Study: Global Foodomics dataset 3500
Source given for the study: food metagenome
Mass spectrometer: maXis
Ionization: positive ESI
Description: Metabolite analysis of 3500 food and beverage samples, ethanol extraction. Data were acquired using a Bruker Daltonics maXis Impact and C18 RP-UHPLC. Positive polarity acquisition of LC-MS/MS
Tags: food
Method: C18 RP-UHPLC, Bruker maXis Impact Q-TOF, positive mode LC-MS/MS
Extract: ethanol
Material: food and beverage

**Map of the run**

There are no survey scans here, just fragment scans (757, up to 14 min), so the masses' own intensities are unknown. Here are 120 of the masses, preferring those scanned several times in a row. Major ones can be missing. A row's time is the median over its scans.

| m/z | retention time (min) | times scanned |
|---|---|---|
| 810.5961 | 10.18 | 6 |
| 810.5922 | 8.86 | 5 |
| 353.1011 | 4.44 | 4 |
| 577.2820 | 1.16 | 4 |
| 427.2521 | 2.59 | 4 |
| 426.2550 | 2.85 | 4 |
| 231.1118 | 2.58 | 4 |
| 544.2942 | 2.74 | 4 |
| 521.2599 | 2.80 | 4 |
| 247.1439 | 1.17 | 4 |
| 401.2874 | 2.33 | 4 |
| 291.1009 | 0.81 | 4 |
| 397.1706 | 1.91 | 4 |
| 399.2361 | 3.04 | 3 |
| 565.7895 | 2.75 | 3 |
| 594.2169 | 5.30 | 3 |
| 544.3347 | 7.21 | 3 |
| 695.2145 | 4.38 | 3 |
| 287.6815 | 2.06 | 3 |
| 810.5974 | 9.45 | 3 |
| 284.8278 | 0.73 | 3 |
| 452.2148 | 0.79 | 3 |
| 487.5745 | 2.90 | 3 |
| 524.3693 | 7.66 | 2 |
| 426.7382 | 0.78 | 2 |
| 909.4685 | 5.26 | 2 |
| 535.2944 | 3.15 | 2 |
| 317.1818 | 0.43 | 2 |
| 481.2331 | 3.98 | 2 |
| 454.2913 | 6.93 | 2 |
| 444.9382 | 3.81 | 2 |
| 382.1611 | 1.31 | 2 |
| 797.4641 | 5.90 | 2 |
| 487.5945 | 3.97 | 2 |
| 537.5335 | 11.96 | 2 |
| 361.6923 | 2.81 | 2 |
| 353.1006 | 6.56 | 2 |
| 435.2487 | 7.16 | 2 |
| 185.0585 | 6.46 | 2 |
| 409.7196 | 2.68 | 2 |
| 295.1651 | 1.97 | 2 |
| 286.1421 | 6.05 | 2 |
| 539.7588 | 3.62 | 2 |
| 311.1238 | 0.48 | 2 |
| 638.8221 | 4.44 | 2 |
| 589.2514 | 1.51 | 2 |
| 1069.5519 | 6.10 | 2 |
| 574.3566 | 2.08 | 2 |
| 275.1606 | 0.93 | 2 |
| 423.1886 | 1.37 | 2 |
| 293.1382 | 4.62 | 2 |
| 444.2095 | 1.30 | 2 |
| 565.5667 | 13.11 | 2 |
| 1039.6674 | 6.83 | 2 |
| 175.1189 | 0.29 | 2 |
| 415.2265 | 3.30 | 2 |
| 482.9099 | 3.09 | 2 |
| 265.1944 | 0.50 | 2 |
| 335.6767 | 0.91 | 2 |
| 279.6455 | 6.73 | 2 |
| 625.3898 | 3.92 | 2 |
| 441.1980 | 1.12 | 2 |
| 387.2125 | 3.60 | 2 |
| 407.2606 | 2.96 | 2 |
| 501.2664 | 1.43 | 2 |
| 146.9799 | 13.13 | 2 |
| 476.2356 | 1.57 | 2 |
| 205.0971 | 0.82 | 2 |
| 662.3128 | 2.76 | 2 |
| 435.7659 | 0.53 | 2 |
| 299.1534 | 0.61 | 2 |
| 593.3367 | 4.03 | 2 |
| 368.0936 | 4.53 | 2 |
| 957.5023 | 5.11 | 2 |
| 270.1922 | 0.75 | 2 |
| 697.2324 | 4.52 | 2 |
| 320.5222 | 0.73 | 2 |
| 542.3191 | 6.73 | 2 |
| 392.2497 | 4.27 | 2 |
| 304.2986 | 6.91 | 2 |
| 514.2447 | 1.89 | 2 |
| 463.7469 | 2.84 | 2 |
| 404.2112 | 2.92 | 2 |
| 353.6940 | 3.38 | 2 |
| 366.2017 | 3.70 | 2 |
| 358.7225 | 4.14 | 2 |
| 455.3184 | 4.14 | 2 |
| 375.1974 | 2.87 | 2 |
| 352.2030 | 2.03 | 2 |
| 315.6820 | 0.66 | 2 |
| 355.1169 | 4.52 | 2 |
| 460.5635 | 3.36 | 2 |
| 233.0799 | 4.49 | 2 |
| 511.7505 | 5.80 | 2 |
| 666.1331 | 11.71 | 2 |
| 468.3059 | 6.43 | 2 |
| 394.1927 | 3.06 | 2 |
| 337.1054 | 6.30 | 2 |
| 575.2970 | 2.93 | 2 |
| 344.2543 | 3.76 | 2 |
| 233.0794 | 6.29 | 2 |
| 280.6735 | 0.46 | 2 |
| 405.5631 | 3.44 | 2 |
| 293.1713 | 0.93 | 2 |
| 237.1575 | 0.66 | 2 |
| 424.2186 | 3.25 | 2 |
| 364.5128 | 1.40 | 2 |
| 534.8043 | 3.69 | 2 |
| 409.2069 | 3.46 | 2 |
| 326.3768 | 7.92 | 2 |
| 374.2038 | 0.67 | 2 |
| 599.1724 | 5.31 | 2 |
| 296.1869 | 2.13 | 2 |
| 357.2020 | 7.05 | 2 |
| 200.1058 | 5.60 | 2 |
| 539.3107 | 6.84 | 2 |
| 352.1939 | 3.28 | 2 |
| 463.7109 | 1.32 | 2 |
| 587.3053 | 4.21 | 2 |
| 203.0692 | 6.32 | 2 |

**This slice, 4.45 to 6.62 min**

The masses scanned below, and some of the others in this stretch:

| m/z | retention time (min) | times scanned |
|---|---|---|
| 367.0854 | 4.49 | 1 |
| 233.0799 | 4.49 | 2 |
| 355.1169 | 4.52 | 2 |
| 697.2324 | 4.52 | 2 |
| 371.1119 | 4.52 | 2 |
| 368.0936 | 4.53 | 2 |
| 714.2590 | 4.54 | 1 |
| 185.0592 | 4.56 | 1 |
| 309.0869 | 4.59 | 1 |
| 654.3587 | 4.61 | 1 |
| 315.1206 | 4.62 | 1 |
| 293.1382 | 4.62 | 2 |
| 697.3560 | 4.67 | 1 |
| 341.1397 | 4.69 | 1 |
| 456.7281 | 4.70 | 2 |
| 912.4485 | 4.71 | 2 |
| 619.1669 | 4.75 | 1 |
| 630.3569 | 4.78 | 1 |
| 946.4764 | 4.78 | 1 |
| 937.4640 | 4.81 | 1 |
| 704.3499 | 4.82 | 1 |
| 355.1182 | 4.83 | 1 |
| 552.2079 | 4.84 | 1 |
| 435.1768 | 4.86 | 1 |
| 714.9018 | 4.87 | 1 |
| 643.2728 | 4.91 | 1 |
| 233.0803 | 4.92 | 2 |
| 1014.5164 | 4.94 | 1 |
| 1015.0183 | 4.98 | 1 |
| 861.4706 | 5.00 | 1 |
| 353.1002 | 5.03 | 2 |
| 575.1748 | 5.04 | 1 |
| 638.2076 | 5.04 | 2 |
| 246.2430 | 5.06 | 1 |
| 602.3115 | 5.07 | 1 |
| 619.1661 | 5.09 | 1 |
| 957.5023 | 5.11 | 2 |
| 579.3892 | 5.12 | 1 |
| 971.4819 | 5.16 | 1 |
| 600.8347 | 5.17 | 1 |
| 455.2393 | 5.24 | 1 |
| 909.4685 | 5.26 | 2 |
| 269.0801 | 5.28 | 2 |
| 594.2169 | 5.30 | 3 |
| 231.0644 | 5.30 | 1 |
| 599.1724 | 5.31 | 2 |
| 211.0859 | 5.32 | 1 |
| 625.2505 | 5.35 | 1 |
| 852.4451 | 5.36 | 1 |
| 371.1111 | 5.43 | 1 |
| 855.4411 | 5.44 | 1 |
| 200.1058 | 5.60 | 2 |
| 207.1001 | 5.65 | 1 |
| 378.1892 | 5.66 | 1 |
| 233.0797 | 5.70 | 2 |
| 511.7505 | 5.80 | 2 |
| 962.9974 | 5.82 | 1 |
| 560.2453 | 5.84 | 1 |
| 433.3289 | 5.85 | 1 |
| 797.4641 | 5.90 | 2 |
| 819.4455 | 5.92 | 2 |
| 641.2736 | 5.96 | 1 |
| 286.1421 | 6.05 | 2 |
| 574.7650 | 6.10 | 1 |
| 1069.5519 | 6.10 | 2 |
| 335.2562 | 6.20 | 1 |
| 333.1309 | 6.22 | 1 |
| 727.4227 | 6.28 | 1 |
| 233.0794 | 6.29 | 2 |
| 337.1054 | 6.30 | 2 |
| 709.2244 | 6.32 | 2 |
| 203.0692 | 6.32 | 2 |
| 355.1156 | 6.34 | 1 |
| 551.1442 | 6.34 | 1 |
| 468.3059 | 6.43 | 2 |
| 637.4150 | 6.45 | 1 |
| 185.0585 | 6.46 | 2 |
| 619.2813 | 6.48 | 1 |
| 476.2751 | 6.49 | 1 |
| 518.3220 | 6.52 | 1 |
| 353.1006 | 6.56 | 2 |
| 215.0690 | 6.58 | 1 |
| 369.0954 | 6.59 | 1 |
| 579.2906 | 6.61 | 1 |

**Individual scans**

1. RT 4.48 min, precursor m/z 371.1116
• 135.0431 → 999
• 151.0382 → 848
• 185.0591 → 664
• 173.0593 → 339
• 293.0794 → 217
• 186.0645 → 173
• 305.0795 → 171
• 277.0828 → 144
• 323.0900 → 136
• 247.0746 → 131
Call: [M+H]+ of C20H18O7; a weak lead is Oc1c(C2OCC3C(c4ccc5c(c4)OCO5)OCC23)ccc2c1OCO2 or something close to it.
Peaks: 135.0431 = C8H7O2+; 151.0382 = C8H7O3+; 173.0593 = C11H9O2+; 185.0591 = C12H9O2+; 247.0746 = C17H11O2+; 277.0828 = C18H13O3+ loss of C2H6O4; 293.0794 = C18H13O4+ loss of C2H6O3; 305.0795 = C19H13O4+; 323.0900 = C19H15O5+ loss of CH4O2

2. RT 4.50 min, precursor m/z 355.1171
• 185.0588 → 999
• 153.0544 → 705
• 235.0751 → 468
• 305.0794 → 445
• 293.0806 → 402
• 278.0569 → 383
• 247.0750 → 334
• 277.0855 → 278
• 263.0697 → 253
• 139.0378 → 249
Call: Ion formula C20H19O6+; adduct and structure open.
Peaks: 139.0378 = C7H7O3+; 153.0544 = C8H9O3+; 185.0588 = C12H9O2+; 235.0751 = C16H11O2+; 247.0750 = C17H11O2+; 263.0697 = C17H11O3+ loss of C3H8O3; 277.0855 = C18H13O3+ loss of C2H6O3; 293.0806 = C18H13O4+ loss of C2H6O2; 305.0794 = C19H13O4+

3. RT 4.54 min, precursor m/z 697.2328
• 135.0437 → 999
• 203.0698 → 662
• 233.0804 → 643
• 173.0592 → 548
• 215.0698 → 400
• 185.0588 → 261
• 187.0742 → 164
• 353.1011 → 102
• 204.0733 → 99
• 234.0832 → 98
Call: Ion formula C32H41O17+; adduct and structure open.
Peaks: 135.0437 = C8H7O2+; 173.0592 = C11H9O2+; 185.0588 = C12H9O2+; 187.0742 = C12H11O2+; 203.0698 = C12H11O3+; 215.0698 = C13H11O3+; 233.0804 = C13H13O4+; 353.1011 = C20H17O6+

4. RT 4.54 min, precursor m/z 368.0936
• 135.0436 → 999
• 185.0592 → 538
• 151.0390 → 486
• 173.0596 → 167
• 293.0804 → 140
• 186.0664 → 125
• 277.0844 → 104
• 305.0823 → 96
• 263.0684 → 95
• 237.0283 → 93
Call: Ranked ion formulas (unconfirmed): C15H18N3O6S+, score 0.15.

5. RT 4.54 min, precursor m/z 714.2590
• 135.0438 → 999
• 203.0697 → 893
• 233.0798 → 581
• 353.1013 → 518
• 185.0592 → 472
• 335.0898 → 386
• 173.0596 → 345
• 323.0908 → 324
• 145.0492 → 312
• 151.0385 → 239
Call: Ranked ion formulas (unconfirmed): C32H44NO17+, score 0.33.

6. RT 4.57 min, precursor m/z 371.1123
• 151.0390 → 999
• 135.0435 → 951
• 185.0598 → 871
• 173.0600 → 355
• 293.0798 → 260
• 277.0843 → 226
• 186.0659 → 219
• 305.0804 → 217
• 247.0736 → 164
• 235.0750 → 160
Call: [M+H]+ of C20H18O7; a weak lead is Oc1c(C2OCC3C(c4ccc5c(c4)OCO5)OCC23)ccc2c1OCO2 or something close to it.
Peaks: 135.0435 = C8H7O2+; 151.0390 = C8H7O3+; 173.0600 = C11H9O2+; 185.0598 = C12H9O2+; 235.0750 = C16H11O2+; 247.0736 = C17H11O2+; 277.0843 = C18H13O3+ loss of C2H6O4; 293.0798 = C18H13O4+ loss of C2H6O3; 305.0804 = C19H13O4+

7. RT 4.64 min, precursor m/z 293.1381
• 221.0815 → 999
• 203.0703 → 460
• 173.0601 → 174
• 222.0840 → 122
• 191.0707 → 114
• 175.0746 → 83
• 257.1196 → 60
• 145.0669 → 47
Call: Ion formula C16H21O5+; adduct and structure open. Likely class: Benzopyrans.
Peaks: 173.0601 = C11H9O2+; 175.0746 = C11H11O2+; 191.0707 = C11H11O3+; 203.0703 = C12H11O3+ loss of C4H10O2; 221.0815 = C12H13O4+ loss of C4H8O; 257.1196 = C16H17O3+ loss of 2 H2O
Candidates for C16H20O5 [M+H]+, with the chance of each: Coriandrone B, COc1cc2c(c3c1CC(O)C(C)(C)O3)C(=O)OC(C)C2 (15%); C=C(C)C(O)Cc1c(OC)cc2c(c1O)C(=O)OC(C)C2 (7%); COc1cc2c(c(O)c1CC1OC1(C)C)C(=O)OC(C)C2 (in silico) (5%); Coriandrone A, COc1cc2c(c3c1CC(C(C)(C)O)O3)C(=O)OC(C)C2 (5%); something else (68%)

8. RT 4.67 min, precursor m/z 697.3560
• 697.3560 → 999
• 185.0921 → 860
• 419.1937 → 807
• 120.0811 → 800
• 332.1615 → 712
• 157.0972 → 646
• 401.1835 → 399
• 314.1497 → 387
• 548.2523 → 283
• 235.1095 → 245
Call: Ranked ion formulas (unconfirmed): C40H49N4O7+, score 0.12; C34H53N2O13+, score 0.09.

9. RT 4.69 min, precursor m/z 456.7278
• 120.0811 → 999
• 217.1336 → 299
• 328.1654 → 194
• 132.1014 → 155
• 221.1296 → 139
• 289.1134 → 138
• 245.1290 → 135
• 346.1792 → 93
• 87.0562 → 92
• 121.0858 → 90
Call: By mass alone: 87.0562 C3H7N2O+.

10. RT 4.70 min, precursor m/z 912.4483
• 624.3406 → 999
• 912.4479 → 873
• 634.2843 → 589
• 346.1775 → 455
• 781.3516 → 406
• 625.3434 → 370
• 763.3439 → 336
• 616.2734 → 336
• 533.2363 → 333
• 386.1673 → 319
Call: No annotation.

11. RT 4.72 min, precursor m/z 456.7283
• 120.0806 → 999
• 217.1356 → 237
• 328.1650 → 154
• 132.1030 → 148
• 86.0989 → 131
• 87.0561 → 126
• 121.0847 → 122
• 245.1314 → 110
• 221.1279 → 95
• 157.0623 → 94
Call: By mass alone: 87.0561 C3H7N2O+.

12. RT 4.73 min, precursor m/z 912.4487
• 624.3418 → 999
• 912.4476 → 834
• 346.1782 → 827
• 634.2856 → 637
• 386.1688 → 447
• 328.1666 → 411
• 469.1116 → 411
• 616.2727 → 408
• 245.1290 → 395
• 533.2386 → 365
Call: No annotation.

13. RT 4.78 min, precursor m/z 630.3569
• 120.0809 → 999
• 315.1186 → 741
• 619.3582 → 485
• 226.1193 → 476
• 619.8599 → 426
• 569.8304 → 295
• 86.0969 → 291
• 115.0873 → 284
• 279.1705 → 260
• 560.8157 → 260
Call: By mass alone: 115.0873 C5H11N2O+, 86.0969 C5H12N+.

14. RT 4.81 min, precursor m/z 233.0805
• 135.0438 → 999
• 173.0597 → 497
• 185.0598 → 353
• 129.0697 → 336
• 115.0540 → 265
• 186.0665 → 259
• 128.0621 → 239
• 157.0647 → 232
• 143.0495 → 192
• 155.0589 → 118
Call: C13H13O4+; most likely C13H12O4 as [M+H]+. No structure assigned. Likely class: Benzodioxoles.
Peaks: 115.0540 = C9H7+; 129.0697 = C10H9+; 135.0438 = C8H7O2+ loss of C5H6O2; 143.0495 = C10H7O+ loss of C3H6O3; 157.0647 = C11H9O+ loss of C2H4O3; 173.0597 = C11H9O2+ loss of C2H4O2; 185.0598 = C12H9O2+ loss of CH4O2
Candidates, with the chance of each: Samin, OC1OCC2C(c3ccc4c(c3)OCO4)OCC12 as [M+H-H2O]+ (8%); O=C1CC(C=Cc2ccc3c(c2)OCO3)CO1 as [M+H]+ (in silico) (4%); 5-(1,3-benzodioxol-5-yl)-3-methylpenta-2,4-dienoic acid, CC(C=Cc1ccc2c(c1)OCO2)=CC(=O)O as [M+H]+ (4%); something else (84%)

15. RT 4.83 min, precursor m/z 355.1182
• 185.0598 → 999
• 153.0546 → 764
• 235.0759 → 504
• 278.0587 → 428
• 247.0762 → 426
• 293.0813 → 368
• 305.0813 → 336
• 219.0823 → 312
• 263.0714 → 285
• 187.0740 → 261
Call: Ion formula C20H19O6+; adduct and structure open.
Peaks: 153.0546 = C8H9O3+; 185.0598 = C12H9O2+; 187.0740 = C12H11O2+; 219.0823 = C16H11O+; 235.0759 = C16H11O2+; 247.0762 = C17H11O2+; 263.0714 = C17H11O3+ loss of C3H8O3; 293.0813 = C18H13O4+ loss of C2H6O2; 305.0813 = C19H13O4+

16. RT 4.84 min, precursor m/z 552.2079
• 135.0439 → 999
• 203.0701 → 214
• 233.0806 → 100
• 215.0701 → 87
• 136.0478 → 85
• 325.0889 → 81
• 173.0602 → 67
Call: [M+NH4]+ of C26H30O12; a weak lead is COc1cc(OC2OCC3C(c4ccc5c(c4)OCO5)OCC23)ccc1OC1OC(CO)C(O)C(O)C1O or something close to it.
Peaks: 135.0439 = C8H7O2+; 173.0602 = C11H9O2+; 203.0701 = C12H11O3+; 215.0701 = C13H11O3+; 233.0806 = C13H13O4+; 325.0889 = C15H17O8+

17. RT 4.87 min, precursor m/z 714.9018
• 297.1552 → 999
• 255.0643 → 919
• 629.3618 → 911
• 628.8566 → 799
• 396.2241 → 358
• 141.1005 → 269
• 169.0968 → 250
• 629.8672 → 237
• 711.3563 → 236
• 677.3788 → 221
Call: Unknown.

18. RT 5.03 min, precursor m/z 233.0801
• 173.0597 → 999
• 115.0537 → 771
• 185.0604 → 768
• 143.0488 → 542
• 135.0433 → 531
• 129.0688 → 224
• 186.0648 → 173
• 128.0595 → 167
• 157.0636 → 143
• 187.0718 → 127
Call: Ion formula C13H13O4+; adduct and structure open.
Peaks: 115.0537 = C9H7+; 129.0688 = C10H9+; 135.0433 = C8H7O2+ loss of C5H6O2; 143.0488 = C10H7O+ loss of C3H6O3; 157.0636 = C11H9O+ loss of C2H4O3; 173.0597 = C11H9O2+ loss of C2H4O2; 185.0604 = C12H9O2+ loss of CH4O2

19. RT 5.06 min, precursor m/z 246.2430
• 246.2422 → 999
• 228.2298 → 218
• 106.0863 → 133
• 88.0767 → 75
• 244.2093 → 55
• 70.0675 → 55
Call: Ion formula C14H32NO2+; adduct and structure open.
Peaks: 228.2298 = C14H30NO+ loss of H2O; 246.2422 = precursor

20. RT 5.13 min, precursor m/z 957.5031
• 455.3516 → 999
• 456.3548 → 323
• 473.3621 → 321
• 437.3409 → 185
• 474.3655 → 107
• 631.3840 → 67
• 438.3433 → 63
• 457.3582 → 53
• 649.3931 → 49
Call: C48H77O19+; most likely C48H76O19 as [M+H]+. No structure assigned.
Peaks: 437.3409 = C30H45O2+; 455.3516 = C30H47O3+; 473.3621 = C30H49O4+

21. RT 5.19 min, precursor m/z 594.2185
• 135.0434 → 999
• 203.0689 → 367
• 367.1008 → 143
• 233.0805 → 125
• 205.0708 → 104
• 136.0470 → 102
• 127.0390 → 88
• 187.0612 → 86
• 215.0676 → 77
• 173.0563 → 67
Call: C28H36NO13+; most likely C28H32O13 as [M+NH4]+. No structure assigned.
Peaks: 127.0390 = C6H7O3+; 135.0434 = C8H7O2+; 187.0612 = C8H11O5+; 203.0689 = C12H11O3+; 215.0676 = C13H11O3+; 233.0805 = C13H13O4+; 367.1008 = C17H19O9+

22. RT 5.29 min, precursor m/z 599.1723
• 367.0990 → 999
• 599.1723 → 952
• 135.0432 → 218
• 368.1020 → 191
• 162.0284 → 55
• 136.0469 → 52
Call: Elutes with scan 21, and together they fit one molecule, C28H32O13, as [M+NH4]+ there and [M+Na]+ here. The ion is then C28H32NaO13+.

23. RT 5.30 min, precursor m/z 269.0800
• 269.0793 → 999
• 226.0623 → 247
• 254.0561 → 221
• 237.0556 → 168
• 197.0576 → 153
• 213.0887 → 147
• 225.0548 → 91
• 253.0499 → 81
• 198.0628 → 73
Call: C16H13O4+; most likely C16H12O4 as [M+H]+. No structure assigned.
Peaks: 197.0576 = C13H9O2+ loss of C3H4O2; 213.0887 = C14H13O2+ loss of C2O2; 225.0548 = C14H9O3+ loss of C2H4O; 237.0556 = C15H9O3+ loss of CH4O; 253.0499 = C15H9O4+ loss of CH4; 269.0793 = precursor
Candidates for C16H12O4 [M+H]+, with the chance of each: Formononetin, COc1ccc(-c2coc3cc(O)ccc3c2=O)cc1 (10%); something else (90%)

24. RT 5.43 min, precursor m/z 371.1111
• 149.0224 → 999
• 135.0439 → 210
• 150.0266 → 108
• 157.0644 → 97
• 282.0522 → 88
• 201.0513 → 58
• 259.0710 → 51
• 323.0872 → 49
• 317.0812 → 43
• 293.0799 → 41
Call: C20H19O7+; most likely C20H18O7 as [M+H]+. No structure assigned. Likely class: Furanoid lignans.
Peaks: 135.0439 = C8H7O2+; 149.0224 = C8H5O3+; 157.0644 = C11H9O+; 293.0799 = C18H13O4+ loss of C2H6O3; 317.0812 = C20H13O4+ loss of 3 H2O; 323.0872 = C19H15O5+ loss of CH4O2
Candidates for C20H18O7 [M+H]+, with the chance of each: Sesaminone, O=C(c1ccc2c(c1)OCO2)C1COC(c2ccc3c(c2)OCO3)C1CO (15%); 4-Hydroxysesamin, OC1OC(c2ccc3c(c2)OCO3)C2COC(c3ccc4c(c3)OCO4)C12 (9%); paulownin, OC12COC(c3ccc4c(c3)OCO4)C1COC2c1ccc2c(c1)OCO2 (7%); OC1OCC2C(c3ccc4c(c3)OCO4)OC(c3ccc4c(c3)OCO4)C12 (3%); OC1(c2ccc3c(c2)OCO3)OCC2C(c3ccc4c(c3)OCO4)OCC21 (in silico) (3%); something else (63%)

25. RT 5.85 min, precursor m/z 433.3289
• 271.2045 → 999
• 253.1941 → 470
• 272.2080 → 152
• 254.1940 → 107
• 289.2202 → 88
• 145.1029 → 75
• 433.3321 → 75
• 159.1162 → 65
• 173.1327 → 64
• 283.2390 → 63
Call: [M+H]+ of C27H44O4; a weak lead is Gitogenin, CC1CCC2(OC1)OC1CC3C4CCC5CC(O)C(O)CC5(C)C4CCC3(C)C1C2C or something close to it.
Peaks: 159.1162 = C12H15+; 173.1327 = C13H17+; 271.2045 = C19H27O+; 283.2390 = C21H31+; 433.3321 = precursor
Candidates for C27H44O4 [M+H]+, with the chance of each: Gitogenin, CC1CCC2(OC1)OC1CC3C4CCC5CC(O)C(O)CC5(C)C4CCC3(C)C1C2C (22%); Rockogenin, CC1CCC2(OC1)OC1CC3C4CCC5CC(O)CCC5(C)C4CC(O)C3(C)C1C2C (7%); Chlorogenin, CC1CCC2(OC1)OC1CC3C4CC(O)C5CC(O)CCC5(C)C4CCC3(C)C1C2C (5%); 5beta-spirostan-1beta,3alpha-diol, CC1CCC2(OC1)OC1CC3C4CCC5CC(O)CC(O)C5(C)C4CCC3(C)C1C2C (4%); something else (62%)

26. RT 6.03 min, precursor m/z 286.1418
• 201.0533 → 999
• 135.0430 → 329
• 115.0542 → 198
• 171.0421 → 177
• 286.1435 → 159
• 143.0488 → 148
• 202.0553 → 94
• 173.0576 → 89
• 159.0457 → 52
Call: Putatively Piperine (C17H19NO3, [M+H]+): c1cc2c(cc1C=CC=CC(=O)N1CCCCC1)OCO2.
Peaks: 115.0542 = C9H7+; 135.0430 = C8H7O2+; 143.0488 = C10H7O+; 171.0421 = C11H7O2+; 173.0576 = C11H9O2+; 201.0533 = C12H9O3+ loss of C5H11N; 286.1435 = precursor

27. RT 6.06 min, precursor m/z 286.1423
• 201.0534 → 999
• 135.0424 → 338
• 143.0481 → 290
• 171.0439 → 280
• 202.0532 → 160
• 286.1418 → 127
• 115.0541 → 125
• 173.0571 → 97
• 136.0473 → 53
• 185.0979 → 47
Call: C17H19NO3, seen as [M+H]+. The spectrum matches Piperine, O=C(C=CC=Cc1ccc2c(c1)OCO2)N1CCCCC1 (MSI level 2).
Peaks: 115.0541 = C9H7+; 135.0424 = C8H7O2+; 143.0481 = C10H7O+; 171.0439 = C11H7O2+; 201.0534 = C12H9O3+ loss of C5H11N; 286.1418 = precursor

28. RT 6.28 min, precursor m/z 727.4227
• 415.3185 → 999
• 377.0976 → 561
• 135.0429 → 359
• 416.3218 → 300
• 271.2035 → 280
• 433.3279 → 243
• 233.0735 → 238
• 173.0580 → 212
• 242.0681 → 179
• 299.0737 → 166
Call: Ion formula probably C38H63O13+.
Peaks: 135.0429 = C8H7O2+; 173.0580 = C11H9O2+; 271.2035 = C19H27O+; 299.0737 = C13H15O8+; 415.3185 = C27H43O3+; 433.3279 = C27H45O4+

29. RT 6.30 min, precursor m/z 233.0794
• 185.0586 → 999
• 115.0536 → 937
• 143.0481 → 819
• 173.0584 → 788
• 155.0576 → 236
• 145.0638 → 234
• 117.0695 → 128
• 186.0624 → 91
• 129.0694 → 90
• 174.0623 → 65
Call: Ion formula C13H13O4+; adduct and structure open.
Peaks: 115.0536 = C9H7+; 117.0695 = C9H9+; 129.0694 = C10H9+; 143.0481 = C10H7O+ loss of C3H6O3; 145.0638 = C10H9O+ loss of C3H4O3; 173.0584 = C11H9O2+ loss of C2H4O2; 185.0586 = C12H9O2+ loss of CH4O2
Candidates for C13H12O4 [M+H]+, with the chance of each: methyl (2E,4E)-5-(1,3-benzodioxol-5-yl)penta-2,4-dienoate, COC(=O)C=CC=Cc1ccc2c(c1)OCO2 (6%); O=C1CC2Cc3cc4c(cc3CC2O1)OCO4 (4%); 5-(1,3-benzodioxol-5-yl)-3-methylpenta-2,4-dienoic acid, CC(C=Cc1ccc2c(c1)OCO2)=CC(=O)O (4%); something else (86%)

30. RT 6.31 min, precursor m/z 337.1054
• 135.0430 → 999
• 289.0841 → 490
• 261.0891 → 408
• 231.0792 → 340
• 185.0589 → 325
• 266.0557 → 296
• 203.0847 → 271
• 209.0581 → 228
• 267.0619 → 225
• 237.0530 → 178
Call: Putatively Sesamin (C20H18O6, [M+H-H2O]+): c1cc2c(cc1C1OCC3C(c4ccc5c(c4)OCO5)OCC13)OCO2.
Peaks: 135.0430 = C8H7O2+; 185.0589 = C12H9O2+; 203.0847 = C16H11+; 209.0581 = C14H9O2+; 231.0792 = C17H11O+; 237.0530 = C15H9O3+; 261.0891 = C18H13O2+ loss of C2H4O3; 267.0619 = C16H11O4+ loss of C4H6O; 289.0841 = C19H13O3+ loss of CH4O2

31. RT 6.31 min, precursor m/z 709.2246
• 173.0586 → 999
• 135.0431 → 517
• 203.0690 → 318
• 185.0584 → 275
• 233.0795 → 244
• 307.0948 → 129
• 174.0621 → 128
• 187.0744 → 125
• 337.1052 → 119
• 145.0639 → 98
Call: Elutes with scan 30, and together they fit one molecule, C20H18O6, as [M+H-H2O]+ there and [2M+H]+ here. The ion is then C40H37O12+.
Peaks: 135.0431 = C8H7O2+; 145.0639 = C10H9O+; 173.0586 = C11H9O2+; 185.0584 = C12H9O2+; 187.0744 = C12H11O2+; 203.0690 = C12H11O3+; 233.0795 = C13H13O4+; 307.0948 = C19H15O4+; 337.1052 = C20H17O5+

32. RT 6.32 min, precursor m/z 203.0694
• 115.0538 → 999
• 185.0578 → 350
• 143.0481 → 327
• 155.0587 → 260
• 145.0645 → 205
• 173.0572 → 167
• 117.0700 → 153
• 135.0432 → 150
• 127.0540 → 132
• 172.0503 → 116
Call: Ion formula C12H11O3+; adduct and structure open.
Peaks: 115.0538 = C9H7+ loss of C3H4O3; 117.0700 = C9H9+ loss of C3H2O3; 127.0540 = C10H7+ loss of C2H4O3; 135.0432 = C8H7O2+ loss of C4H4O; 143.0481 = C10H7O+ loss of C2H4O2; 145.0645 = C10H9O+ loss of C2H2O2; 185.0578 = C12H9O2+ loss of H2O

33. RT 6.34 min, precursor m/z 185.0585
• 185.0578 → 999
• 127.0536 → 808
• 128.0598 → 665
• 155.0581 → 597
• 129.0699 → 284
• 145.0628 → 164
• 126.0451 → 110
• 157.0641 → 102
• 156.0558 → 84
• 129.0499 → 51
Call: Ion formula C12H9O2+; adduct and structure open.
Peaks: 127.0536 = C10H7+ loss of C2H2O2; 129.0699 = C10H9+ loss of C2O2; 185.0578 = precursor
Candidates for C12H10O3 [M+H-H2O]+, with the chance of each: 2-Naphthoxyacetic acid, O=C(O)COc1ccc2ccccc2c1 (13%); something else (87%)

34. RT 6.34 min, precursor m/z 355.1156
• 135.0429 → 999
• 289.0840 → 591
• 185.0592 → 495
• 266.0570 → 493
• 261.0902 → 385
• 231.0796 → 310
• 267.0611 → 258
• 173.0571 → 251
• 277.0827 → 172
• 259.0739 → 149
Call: Elutes with scan 30, and the two masses fit one molecule, C20H18O6, as [M+H-H2O]+ there and [M+H]+ here. [M+H]+ of C20H18O6; best candidate, uncertain: Sesamin, c1cc2c(cc1C1OCC3C(c4ccc5c(c4)OCO5)OCC13)OCO2.
Peaks: 135.0429 = C8H7O2+; 185.0592 = C12H9O2+; 231.0796 = C17H11O+; 259.0739 = C18H11O2+; 261.0902 = C18H13O2+ loss of C2H6O4; 277.0827 = C18H13O3+ loss of C2H6O3; 289.0840 = C19H13O3+
Candidates for C20H18O6 [M+H]+, with the chance of each: Sesamin, c1cc2c(cc1C1OCC3C(c4ccc5c(c4)OCO5)OCC13)OCO2 (53%); c1cc2c(c(C3OCC4C(c5ccc6c(c5)OCO6)OCC34)c1)OCO2 (9%); c1cc2c(c(C3OCC4C(c5cccc6c5OCO6)OCC34)c1)OCO2 (6%); c1cc2c(cc1C1OCC3(c4ccc5c(c4)OCO5)COCC13)OCO2 (3%); something else (29%)

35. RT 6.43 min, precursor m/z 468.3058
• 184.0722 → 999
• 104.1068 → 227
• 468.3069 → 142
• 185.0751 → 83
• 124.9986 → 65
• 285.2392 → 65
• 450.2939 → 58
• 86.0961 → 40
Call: Level 3: LPC 14:0 | C22H46NO7P | [M+H]+.
Peaks: 86.0961 = C5H12N+; 104.1068 = C5H14NO+; 124.9986 = C2H6O4P+; 184.0722 = C5H15NO4P+; 285.2392 = C17H33O3+; 450.2939 = C22H45NO6P+ loss of H2O; 468.3069 = precursor

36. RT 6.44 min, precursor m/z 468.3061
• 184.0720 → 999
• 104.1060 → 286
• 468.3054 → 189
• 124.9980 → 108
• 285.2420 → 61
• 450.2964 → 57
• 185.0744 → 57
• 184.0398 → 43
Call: Fragments are those of a lysophosphatidylcholine. Mass fits LPC 14:0, C22H46NO7P, as [M+H]+.
Peaks: 104.1060 = C5H14NO+; 124.9980 = C2H6O4P+; 184.0720 = C5H15NO4P+; 285.2420 = C17H33O3+; 450.2964 = C22H45NO6P+ loss of H2O; 468.3054 = precursor

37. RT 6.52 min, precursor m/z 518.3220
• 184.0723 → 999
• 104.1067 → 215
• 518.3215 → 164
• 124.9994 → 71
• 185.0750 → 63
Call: lysophosphatidylcholine; LPC 18:3; C26H48NO7P; [M+H]+.
Peaks: 104.1067 = C5H14NO+; 124.9994 = C2H6O4P+; 184.0723 = C5H15NO4P+; 518.3215 = precursor

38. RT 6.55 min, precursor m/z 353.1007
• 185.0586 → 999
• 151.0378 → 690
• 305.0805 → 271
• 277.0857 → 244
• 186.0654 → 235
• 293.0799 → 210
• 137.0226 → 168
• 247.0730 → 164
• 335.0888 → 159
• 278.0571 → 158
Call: Ion formula C20H17O6+; adduct and structure open.
Peaks: 137.0226 = C7H5O3+; 151.0378 = C8H7O3+; 185.0586 = C12H9O2+; 247.0730 = C17H11O2+; 277.0857 = C18H13O3+ loss of C2H4O3; 293.0799 = C18H13O4+ loss of C2H4O2; 305.0805 = C19H13O4+ loss of CH4O2; 335.0888 = C20H15O5+ loss of H2O

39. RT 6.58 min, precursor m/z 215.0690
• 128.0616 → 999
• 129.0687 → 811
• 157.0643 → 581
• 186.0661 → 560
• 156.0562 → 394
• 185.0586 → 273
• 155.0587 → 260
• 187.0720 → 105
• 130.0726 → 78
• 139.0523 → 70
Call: C13H11O3+; most likely C13H10O3 as [M+H]+. No structure assigned.
Peaks: 129.0687 = C10H9+ loss of C3H2O3; 139.0523 = C11H7+ loss of C2H4O3; 157.0643 = C11H9O+ loss of C2H2O2; 185.0586 = C12H9O2+ loss of CH2O

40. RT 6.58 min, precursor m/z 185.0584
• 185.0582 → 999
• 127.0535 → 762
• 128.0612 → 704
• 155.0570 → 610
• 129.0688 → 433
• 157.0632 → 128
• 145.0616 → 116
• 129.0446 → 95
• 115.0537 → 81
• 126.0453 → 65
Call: Ion formula C12H9O2+; adduct and structure open.
Peaks: 115.0537 = C9H7+ loss of C3H2O2; 127.0535 = C10H7+ loss of C2H2O2; 129.0688 = C10H9+ loss of C2O2; 185.0582 = precursor
Candidates for C12H10O3 [M+H-H2O]+, with the chance of each: 2-Naphthoxyacetic acid, O=C(O)COc1ccc2ccccc2c1 (13%); something else (87%)

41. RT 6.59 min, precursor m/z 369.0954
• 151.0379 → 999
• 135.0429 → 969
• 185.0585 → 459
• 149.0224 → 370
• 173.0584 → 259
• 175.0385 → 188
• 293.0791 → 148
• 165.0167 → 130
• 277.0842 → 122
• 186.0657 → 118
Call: Ion formula C20H17O7+; adduct and structure open.
Peaks: 135.0429 = C8H7O2+; 149.0224 = C8H5O3+; 151.0379 = C8H7O3+; 165.0167 = C8H5O4+; 173.0584 = C11H9O2+; 175.0385 = C10H7O3+; 185.0585 = C12H9O2+; 277.0842 = C18H13O3+ loss of C2H4O4; 293.0791 = C18H13O4+ loss of C2H4O3
Candidates, with the chance of each: Oc1cc2c(cc1C1OCC3C(c4cc5c(cc4O)OCO5)OCC13)OCO2 as [M+H-H2O]+ (7%); Aptosimone, O=C1OC(c2ccc3c(c2)OCO3)C2COC(c3ccc4c(c3)OCO4)C12 as [M+H]+ (6%); something else (87%)

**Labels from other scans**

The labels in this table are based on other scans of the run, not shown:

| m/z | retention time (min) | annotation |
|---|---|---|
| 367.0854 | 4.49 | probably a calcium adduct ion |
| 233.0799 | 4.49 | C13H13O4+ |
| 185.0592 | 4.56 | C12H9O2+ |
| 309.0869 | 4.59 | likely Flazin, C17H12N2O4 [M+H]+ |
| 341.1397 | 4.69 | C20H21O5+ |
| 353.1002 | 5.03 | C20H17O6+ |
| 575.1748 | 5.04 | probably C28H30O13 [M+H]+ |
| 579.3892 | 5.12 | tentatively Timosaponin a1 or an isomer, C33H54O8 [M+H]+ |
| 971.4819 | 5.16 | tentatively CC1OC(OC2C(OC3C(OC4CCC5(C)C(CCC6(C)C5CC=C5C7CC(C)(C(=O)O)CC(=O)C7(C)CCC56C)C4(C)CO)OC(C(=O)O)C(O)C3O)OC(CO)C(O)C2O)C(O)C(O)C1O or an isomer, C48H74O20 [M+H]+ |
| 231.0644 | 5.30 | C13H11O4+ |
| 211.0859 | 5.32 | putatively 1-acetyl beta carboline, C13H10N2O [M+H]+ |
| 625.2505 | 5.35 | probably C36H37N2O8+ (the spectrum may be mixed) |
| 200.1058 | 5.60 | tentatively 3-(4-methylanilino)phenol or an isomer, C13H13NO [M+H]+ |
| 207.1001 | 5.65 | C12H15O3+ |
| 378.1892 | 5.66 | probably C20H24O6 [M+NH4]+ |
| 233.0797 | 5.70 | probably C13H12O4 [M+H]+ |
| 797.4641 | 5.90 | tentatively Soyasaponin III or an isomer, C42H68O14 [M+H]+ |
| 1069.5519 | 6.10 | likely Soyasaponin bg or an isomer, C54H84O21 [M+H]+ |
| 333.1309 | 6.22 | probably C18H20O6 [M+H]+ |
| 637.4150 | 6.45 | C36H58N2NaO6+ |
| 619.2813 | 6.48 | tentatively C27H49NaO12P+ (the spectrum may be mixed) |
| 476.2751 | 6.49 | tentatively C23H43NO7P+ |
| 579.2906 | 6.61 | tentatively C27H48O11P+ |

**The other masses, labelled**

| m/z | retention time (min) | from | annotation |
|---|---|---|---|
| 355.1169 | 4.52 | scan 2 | C20H19O6+ |
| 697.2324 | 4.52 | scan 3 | C32H41O17+ |
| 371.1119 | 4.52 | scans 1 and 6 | tentatively Oc1c(C2OCC3C(c4ccc5c(c4)OCO5)OCC23)ccc2c1OCO2 or an isomer, C20H18O7 [M+H]+ |
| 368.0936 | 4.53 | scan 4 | unlabelled |
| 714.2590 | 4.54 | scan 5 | unlabelled |
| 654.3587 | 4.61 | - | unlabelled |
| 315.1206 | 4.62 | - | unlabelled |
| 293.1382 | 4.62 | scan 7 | C16H21O5+ |
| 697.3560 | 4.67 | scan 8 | unlabelled |
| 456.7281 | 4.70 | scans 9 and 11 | unlabelled |
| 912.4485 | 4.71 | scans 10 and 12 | unlabelled |
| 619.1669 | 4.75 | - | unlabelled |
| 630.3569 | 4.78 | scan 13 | unlabelled |
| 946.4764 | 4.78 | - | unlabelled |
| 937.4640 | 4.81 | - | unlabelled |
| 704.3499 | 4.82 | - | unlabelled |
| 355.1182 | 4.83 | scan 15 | C20H19O6+ |
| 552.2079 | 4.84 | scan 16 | tentatively COc1cc(OC2OCC3C(c4ccc5c(c4)OCO5)OCC23)ccc1OC1OC(CO)C(O)C(O)C1O or an isomer, C26H30O12 [M+NH4]+ |
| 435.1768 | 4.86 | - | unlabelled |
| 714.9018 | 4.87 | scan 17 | unlabelled |
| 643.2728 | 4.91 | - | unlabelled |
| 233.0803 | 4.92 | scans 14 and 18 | probably C13H12O4 [M+H]+ |
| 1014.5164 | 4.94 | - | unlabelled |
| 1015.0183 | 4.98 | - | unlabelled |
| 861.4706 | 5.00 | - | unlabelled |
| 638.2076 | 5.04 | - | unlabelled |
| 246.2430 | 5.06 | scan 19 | C14H32NO2+ |
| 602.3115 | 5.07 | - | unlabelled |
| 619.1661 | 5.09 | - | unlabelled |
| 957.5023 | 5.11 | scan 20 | probably C48H76O19 [M+H]+ |
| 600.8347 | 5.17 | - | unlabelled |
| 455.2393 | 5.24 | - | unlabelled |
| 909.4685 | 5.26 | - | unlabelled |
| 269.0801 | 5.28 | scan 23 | probably C16H12O4 [M+H]+ |
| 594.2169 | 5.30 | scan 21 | probably C28H32O13 [M+NH4]+ |
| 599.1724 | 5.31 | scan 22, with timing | probably [M+Na]+ of the molecule that gives 594.2169 (C28H32O13) |
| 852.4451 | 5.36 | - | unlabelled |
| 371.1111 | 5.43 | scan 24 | probably C20H18O7 [M+H]+ |
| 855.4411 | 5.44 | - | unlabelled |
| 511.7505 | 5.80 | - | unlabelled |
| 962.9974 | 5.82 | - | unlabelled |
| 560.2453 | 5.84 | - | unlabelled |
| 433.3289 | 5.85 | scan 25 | tentatively Gitogenin or an isomer, C27H44O4 [M+H]+ |
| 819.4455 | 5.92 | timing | probably [M+Na]+ of the molecule that gives 797.4641 (tentatively Soyasaponin III or an isomer) |
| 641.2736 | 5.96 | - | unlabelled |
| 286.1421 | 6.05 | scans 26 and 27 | putatively Piperine, C17H19NO3 [M+H]+ |
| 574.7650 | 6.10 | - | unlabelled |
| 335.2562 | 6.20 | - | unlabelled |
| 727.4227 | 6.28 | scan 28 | tentatively C38H63O13+ |
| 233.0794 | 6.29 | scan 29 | C13H13O4+ |
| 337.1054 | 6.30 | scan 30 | putatively Sesamin, C20H18O6 [M+H-H2O]+ |
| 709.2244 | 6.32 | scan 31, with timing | probably [2M+H]+ of the molecule that gives 337.1054 (putatively Sesamin) |
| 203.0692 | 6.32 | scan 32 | C12H11O3+ |
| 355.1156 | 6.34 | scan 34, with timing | probably [M+H]+ of the molecule that gives 337.1054 (putatively Sesamin) |
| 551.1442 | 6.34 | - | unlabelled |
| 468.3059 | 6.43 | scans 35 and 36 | LPC 14:0, C22H46NO7P [M+H]+ |
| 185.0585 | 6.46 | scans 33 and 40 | C12H9O2+ |
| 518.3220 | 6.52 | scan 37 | LPC 18:3, C26H48NO7P [M+H]+ |
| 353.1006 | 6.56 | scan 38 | C20H17O6+ |
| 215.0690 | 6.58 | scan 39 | probably C13H10O3 [M+H]+ |
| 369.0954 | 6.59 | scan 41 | C20H17O7+ |

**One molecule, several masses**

- At 5.30 min, 2 masses probably come from one molecule, C28H32O13: 594.2169 [M+NH4]+ and 599.1724 [M+Na]+.
- At 5.90 min, 2 masses probably come from one molecule, tentatively Soyasaponin III or an isomer (C42H68O14): 797.4641 [M+H]+ and 819.4455 [M+Na]+.
- At 6.30 min, 3 masses probably come from one molecule, putatively Sesamin (C20H18O6): 337.1054 [M+H-H2O]+, 355.1156 [M+H]+ and 709.2244 [2M+H]+.